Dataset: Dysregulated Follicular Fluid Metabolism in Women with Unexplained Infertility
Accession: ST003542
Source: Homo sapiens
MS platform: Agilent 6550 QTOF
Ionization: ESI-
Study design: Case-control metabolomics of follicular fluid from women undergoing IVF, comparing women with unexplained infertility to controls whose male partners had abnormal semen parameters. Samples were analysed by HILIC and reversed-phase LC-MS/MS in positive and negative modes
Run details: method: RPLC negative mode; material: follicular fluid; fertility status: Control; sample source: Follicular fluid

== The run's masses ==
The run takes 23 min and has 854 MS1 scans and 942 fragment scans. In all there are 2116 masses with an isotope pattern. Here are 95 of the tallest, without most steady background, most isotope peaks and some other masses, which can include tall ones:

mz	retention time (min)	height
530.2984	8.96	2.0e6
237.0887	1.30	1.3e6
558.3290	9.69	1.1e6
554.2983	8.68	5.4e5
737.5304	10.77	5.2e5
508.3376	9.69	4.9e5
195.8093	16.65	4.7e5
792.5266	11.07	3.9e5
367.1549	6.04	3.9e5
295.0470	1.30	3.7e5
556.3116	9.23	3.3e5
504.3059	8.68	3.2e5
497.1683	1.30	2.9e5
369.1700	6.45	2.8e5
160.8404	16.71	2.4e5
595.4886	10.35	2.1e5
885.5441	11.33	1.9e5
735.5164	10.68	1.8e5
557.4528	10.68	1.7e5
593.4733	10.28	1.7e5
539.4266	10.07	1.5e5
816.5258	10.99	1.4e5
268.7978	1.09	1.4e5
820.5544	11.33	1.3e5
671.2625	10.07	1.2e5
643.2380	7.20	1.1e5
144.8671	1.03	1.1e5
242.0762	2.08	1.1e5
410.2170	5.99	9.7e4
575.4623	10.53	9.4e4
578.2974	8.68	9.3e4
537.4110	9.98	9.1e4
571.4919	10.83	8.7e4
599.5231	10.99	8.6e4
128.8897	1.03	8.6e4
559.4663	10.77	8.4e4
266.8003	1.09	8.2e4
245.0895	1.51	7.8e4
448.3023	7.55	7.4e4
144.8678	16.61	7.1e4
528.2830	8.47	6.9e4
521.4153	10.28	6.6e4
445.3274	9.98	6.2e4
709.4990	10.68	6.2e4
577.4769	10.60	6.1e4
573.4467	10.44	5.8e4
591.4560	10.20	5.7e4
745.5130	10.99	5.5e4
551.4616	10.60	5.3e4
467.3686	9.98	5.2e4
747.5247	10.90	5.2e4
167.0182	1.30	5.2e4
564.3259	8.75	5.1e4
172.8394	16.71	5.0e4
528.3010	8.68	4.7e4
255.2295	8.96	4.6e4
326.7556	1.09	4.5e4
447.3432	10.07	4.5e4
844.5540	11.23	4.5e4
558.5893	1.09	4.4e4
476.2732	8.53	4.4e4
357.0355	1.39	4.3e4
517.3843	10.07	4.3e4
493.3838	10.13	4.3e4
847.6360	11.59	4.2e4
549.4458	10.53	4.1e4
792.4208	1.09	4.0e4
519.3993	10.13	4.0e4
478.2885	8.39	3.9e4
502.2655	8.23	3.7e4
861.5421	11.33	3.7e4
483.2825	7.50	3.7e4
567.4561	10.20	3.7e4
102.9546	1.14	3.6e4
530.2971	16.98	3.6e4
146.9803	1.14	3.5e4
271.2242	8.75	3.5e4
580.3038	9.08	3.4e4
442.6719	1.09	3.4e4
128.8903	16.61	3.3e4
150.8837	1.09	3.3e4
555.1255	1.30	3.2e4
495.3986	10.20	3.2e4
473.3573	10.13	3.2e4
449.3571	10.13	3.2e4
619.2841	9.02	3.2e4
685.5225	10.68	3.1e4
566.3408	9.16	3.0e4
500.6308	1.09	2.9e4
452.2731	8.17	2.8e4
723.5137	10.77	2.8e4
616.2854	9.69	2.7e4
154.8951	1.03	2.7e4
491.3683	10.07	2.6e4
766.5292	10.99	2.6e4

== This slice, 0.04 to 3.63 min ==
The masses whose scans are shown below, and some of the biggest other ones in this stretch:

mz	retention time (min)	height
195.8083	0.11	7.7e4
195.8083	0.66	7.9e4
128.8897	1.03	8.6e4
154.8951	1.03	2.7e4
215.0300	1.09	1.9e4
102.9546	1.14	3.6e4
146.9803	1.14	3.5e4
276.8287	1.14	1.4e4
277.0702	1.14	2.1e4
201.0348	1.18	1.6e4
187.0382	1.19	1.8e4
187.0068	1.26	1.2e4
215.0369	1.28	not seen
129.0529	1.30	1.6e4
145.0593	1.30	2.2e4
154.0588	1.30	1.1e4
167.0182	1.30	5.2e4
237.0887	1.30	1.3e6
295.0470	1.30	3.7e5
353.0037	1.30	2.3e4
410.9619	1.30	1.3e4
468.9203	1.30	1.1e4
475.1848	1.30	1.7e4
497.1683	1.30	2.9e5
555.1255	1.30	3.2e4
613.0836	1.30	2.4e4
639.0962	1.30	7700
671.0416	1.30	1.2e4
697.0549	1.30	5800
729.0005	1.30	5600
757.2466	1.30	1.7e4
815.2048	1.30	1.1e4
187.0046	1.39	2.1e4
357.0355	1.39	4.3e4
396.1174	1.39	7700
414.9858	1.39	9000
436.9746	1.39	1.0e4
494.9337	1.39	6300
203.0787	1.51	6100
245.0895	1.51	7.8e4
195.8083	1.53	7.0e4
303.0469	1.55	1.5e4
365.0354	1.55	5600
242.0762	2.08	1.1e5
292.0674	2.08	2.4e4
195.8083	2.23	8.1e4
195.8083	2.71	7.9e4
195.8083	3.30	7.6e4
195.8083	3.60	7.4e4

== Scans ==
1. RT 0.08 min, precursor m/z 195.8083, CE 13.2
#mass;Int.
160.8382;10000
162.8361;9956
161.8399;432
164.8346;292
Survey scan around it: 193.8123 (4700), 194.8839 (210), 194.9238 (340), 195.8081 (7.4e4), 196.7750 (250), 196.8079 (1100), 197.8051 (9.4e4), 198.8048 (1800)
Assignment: Reads as inorganic or metal-containing ion. (p = 0.80)

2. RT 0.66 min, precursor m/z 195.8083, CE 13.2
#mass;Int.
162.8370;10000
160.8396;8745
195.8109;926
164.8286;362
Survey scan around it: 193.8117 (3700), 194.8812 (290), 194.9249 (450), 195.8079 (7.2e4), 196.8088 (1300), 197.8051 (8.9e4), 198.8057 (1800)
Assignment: Reads as inorganic or metal-containing ion. (p = 0.80)

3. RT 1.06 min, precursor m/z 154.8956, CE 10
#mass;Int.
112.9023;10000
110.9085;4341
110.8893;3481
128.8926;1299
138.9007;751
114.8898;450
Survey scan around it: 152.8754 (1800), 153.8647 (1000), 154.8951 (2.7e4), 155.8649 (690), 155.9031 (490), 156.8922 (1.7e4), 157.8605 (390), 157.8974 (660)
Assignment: Reads as inorganic or metal-containing ion. (p = 0.80)

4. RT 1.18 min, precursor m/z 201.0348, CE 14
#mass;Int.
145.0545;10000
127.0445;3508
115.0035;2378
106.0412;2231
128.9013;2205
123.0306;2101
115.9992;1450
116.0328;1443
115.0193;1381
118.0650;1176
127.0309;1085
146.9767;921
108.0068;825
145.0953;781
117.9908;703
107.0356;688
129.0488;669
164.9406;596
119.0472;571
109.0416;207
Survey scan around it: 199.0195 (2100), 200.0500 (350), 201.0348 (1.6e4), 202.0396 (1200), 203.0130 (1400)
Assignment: No formula scored well. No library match.

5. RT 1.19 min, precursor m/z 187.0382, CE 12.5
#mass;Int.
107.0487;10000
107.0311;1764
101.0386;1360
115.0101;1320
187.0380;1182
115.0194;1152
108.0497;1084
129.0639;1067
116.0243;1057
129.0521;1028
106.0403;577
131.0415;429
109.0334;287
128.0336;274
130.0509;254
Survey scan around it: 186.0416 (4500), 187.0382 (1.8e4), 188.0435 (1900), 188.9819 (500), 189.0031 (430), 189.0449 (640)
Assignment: Ion formula probably C11H7O3-. Some main peaks are unassigned, so the spectrum may be mixed.

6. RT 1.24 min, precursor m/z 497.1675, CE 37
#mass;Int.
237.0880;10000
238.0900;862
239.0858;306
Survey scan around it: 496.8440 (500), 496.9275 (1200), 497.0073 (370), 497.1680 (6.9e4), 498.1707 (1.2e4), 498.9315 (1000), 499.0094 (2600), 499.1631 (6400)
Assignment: Ion formula probably C16H34N4NaO8S2-. Another ion of the same compound would help confirm this. (p = 0.84)

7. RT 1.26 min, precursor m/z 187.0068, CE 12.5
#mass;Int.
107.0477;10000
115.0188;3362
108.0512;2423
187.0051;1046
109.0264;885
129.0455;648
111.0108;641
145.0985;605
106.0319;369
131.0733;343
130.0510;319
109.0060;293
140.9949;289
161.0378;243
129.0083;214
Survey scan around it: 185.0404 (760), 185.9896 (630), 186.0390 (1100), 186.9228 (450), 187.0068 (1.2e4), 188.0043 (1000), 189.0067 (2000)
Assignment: Composition C7H7O4S-; not identified further. This scan alone may not settle the call. Some main peaks are unassigned, so the spectrum may be mixed.

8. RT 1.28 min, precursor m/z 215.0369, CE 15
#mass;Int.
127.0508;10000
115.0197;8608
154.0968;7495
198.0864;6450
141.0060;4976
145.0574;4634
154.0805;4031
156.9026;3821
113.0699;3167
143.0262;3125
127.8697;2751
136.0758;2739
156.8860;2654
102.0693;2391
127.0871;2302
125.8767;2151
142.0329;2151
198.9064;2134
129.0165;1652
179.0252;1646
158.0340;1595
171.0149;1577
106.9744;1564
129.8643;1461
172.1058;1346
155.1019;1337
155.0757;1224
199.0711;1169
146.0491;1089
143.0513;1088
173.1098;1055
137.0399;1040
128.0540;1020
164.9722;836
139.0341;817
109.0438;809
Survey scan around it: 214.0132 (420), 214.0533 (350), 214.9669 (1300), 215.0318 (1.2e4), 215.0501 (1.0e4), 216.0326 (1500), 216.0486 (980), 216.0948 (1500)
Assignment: No formula scored well. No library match.

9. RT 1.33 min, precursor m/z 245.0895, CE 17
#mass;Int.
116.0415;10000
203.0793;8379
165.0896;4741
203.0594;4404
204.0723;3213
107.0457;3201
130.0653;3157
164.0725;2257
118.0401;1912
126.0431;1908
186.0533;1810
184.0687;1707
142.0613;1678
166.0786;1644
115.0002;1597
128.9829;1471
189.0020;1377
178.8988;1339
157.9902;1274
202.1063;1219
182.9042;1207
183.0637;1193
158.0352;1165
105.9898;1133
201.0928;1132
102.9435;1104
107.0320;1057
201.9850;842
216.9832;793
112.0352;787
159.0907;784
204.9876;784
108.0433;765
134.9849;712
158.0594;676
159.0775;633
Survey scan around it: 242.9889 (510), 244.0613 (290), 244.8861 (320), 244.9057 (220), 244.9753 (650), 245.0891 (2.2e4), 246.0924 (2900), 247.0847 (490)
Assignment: Losses from the precursor: C2H2O to 203.0793. No formula scored well. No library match.

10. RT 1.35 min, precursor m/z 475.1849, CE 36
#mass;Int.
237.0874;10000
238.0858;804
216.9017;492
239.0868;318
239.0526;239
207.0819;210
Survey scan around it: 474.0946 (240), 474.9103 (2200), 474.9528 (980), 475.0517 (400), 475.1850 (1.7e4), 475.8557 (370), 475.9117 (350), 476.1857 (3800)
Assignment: Ion formula probably C16H35N4O8S2-. This scan alone may not settle the call. (p = 0.84).
Annotated peaks: 237.0874: C11H13N2O4-

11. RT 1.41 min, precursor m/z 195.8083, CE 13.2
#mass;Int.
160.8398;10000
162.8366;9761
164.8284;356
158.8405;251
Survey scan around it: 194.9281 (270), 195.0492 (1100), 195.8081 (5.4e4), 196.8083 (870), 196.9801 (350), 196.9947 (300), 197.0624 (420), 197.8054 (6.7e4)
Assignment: Reads as inorganic or metal-containing ion. (p = 0.80)

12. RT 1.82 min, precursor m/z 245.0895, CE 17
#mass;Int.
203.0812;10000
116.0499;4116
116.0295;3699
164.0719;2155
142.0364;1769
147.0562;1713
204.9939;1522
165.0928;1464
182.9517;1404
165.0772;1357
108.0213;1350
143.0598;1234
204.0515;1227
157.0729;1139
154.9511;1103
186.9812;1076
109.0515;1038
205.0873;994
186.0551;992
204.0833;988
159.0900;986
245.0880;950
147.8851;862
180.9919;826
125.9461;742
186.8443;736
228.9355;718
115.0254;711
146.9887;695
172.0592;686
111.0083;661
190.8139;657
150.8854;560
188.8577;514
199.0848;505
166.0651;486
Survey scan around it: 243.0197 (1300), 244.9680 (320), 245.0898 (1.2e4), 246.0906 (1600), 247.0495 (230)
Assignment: No formula scored well. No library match.

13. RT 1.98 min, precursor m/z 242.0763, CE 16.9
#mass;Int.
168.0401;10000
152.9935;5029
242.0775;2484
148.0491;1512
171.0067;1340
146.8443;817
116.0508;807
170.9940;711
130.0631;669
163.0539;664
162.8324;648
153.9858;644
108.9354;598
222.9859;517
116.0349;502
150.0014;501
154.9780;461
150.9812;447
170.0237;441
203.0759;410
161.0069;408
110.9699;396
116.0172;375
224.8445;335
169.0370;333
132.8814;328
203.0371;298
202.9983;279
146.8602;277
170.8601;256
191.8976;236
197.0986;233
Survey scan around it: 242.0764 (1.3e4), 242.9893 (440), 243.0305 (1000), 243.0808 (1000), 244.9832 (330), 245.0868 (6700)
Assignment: Ion formula probably C9H12N3O5-. (p = 0.57).
Annotated peaks: 242.0775: precursor; 168.0401: C6H6N3O3- (loss of C3H6O2); 116.0349: C4H6NO3-

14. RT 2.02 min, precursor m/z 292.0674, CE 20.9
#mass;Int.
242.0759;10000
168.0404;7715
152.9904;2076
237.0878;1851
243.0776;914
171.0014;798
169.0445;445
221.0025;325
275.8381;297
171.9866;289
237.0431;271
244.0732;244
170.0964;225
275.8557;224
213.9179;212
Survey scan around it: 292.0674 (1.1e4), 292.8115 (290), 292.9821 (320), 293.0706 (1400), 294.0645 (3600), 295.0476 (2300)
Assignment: Candidate ion formulas, none certain: C9H15N3O6P-, score 0.11. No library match.

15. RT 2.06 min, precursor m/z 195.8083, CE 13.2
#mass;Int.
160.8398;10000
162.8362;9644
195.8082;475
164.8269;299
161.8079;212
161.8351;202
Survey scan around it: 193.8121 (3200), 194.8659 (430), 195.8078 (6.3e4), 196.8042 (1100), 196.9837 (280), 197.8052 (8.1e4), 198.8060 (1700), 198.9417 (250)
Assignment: Reads as inorganic or metal-containing ion. (p = 0.80)

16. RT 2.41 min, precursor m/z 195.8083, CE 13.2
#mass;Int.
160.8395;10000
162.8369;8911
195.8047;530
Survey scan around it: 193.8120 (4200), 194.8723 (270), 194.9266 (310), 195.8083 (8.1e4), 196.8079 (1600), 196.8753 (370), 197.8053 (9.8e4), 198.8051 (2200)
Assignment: Reads as inorganic or metal-containing ion. (p = 0.80)

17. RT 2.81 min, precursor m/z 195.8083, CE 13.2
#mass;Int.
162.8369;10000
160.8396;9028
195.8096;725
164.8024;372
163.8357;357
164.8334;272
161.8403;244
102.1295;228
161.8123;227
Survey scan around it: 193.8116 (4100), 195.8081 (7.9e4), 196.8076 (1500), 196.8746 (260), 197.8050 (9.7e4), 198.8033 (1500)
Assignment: Reads as inorganic or metal-containing ion. (p = 0.80)

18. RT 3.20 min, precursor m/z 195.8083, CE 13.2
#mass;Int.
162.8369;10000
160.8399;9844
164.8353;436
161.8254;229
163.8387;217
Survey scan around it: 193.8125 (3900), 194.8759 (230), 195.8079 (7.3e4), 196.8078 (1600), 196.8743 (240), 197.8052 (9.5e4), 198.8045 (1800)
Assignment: Reads as inorganic or metal-containing ion. (p = 0.80)

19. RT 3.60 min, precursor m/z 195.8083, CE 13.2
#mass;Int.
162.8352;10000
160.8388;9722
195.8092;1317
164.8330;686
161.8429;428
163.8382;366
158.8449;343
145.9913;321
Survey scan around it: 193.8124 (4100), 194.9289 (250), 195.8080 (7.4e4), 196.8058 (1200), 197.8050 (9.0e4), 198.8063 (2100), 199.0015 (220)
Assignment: Reads as inorganic or metal-containing ion. (p = 0.80)

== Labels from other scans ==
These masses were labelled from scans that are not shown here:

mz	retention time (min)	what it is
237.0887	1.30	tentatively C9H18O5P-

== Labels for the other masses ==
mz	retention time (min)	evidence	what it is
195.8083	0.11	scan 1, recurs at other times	probably an inorganic or metal-containing ion (perhaps background, or a peak's tail)
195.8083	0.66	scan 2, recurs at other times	probably an inorganic or metal-containing ion (perhaps background, or a peak's tail)
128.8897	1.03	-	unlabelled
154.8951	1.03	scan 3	probably an inorganic or metal-containing ion
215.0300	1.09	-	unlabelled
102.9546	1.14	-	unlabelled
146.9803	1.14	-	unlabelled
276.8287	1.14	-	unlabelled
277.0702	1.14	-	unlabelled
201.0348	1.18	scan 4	unlabelled
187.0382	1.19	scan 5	tentatively C11H7O3- (the spectrum may be mixed)
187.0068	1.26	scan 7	probably C7H7O4S- (the spectrum may be mixed)
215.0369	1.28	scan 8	unlabelled
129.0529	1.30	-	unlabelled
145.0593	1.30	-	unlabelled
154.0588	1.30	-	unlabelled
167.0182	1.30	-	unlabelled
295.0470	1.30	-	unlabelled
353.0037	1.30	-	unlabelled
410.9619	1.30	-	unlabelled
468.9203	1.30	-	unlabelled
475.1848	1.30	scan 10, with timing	tentatively C16H35N4O8S2-, though it may just be [2M-H]- of the molecule that gives 237.0887 (tentatively C9H19O5P)
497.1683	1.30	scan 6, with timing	tentatively C16H34N4NaO8S2-, though it may just be [2M+Na-2H]- of the molecule that gives 237.0887 (tentatively C9H19O5P)
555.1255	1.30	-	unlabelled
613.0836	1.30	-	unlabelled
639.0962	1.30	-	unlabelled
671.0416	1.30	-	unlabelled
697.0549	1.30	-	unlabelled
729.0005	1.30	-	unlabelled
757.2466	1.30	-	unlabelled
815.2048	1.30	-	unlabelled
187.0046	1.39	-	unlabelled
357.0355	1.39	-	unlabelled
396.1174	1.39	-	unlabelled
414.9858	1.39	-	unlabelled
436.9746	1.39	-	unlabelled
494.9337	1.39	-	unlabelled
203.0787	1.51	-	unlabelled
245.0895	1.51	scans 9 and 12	unlabelled
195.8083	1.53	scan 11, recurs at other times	probably an inorganic or metal-containing ion (perhaps background, or a peak's tail)
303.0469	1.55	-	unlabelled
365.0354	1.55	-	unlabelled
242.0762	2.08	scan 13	tentatively C9H12N3O5-
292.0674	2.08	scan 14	unlabelled
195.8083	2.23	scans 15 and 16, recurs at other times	probably an inorganic or metal-containing ion (perhaps background, or a peak's tail)
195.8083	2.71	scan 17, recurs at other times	probably an inorganic or metal-containing ion (perhaps background, or a peak's tail)
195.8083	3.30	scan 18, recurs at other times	probably an inorganic or metal-containing ion (perhaps background, or a peak's tail)
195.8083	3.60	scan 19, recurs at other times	probably an inorganic or metal-containing ion (perhaps background, or a peak's tail)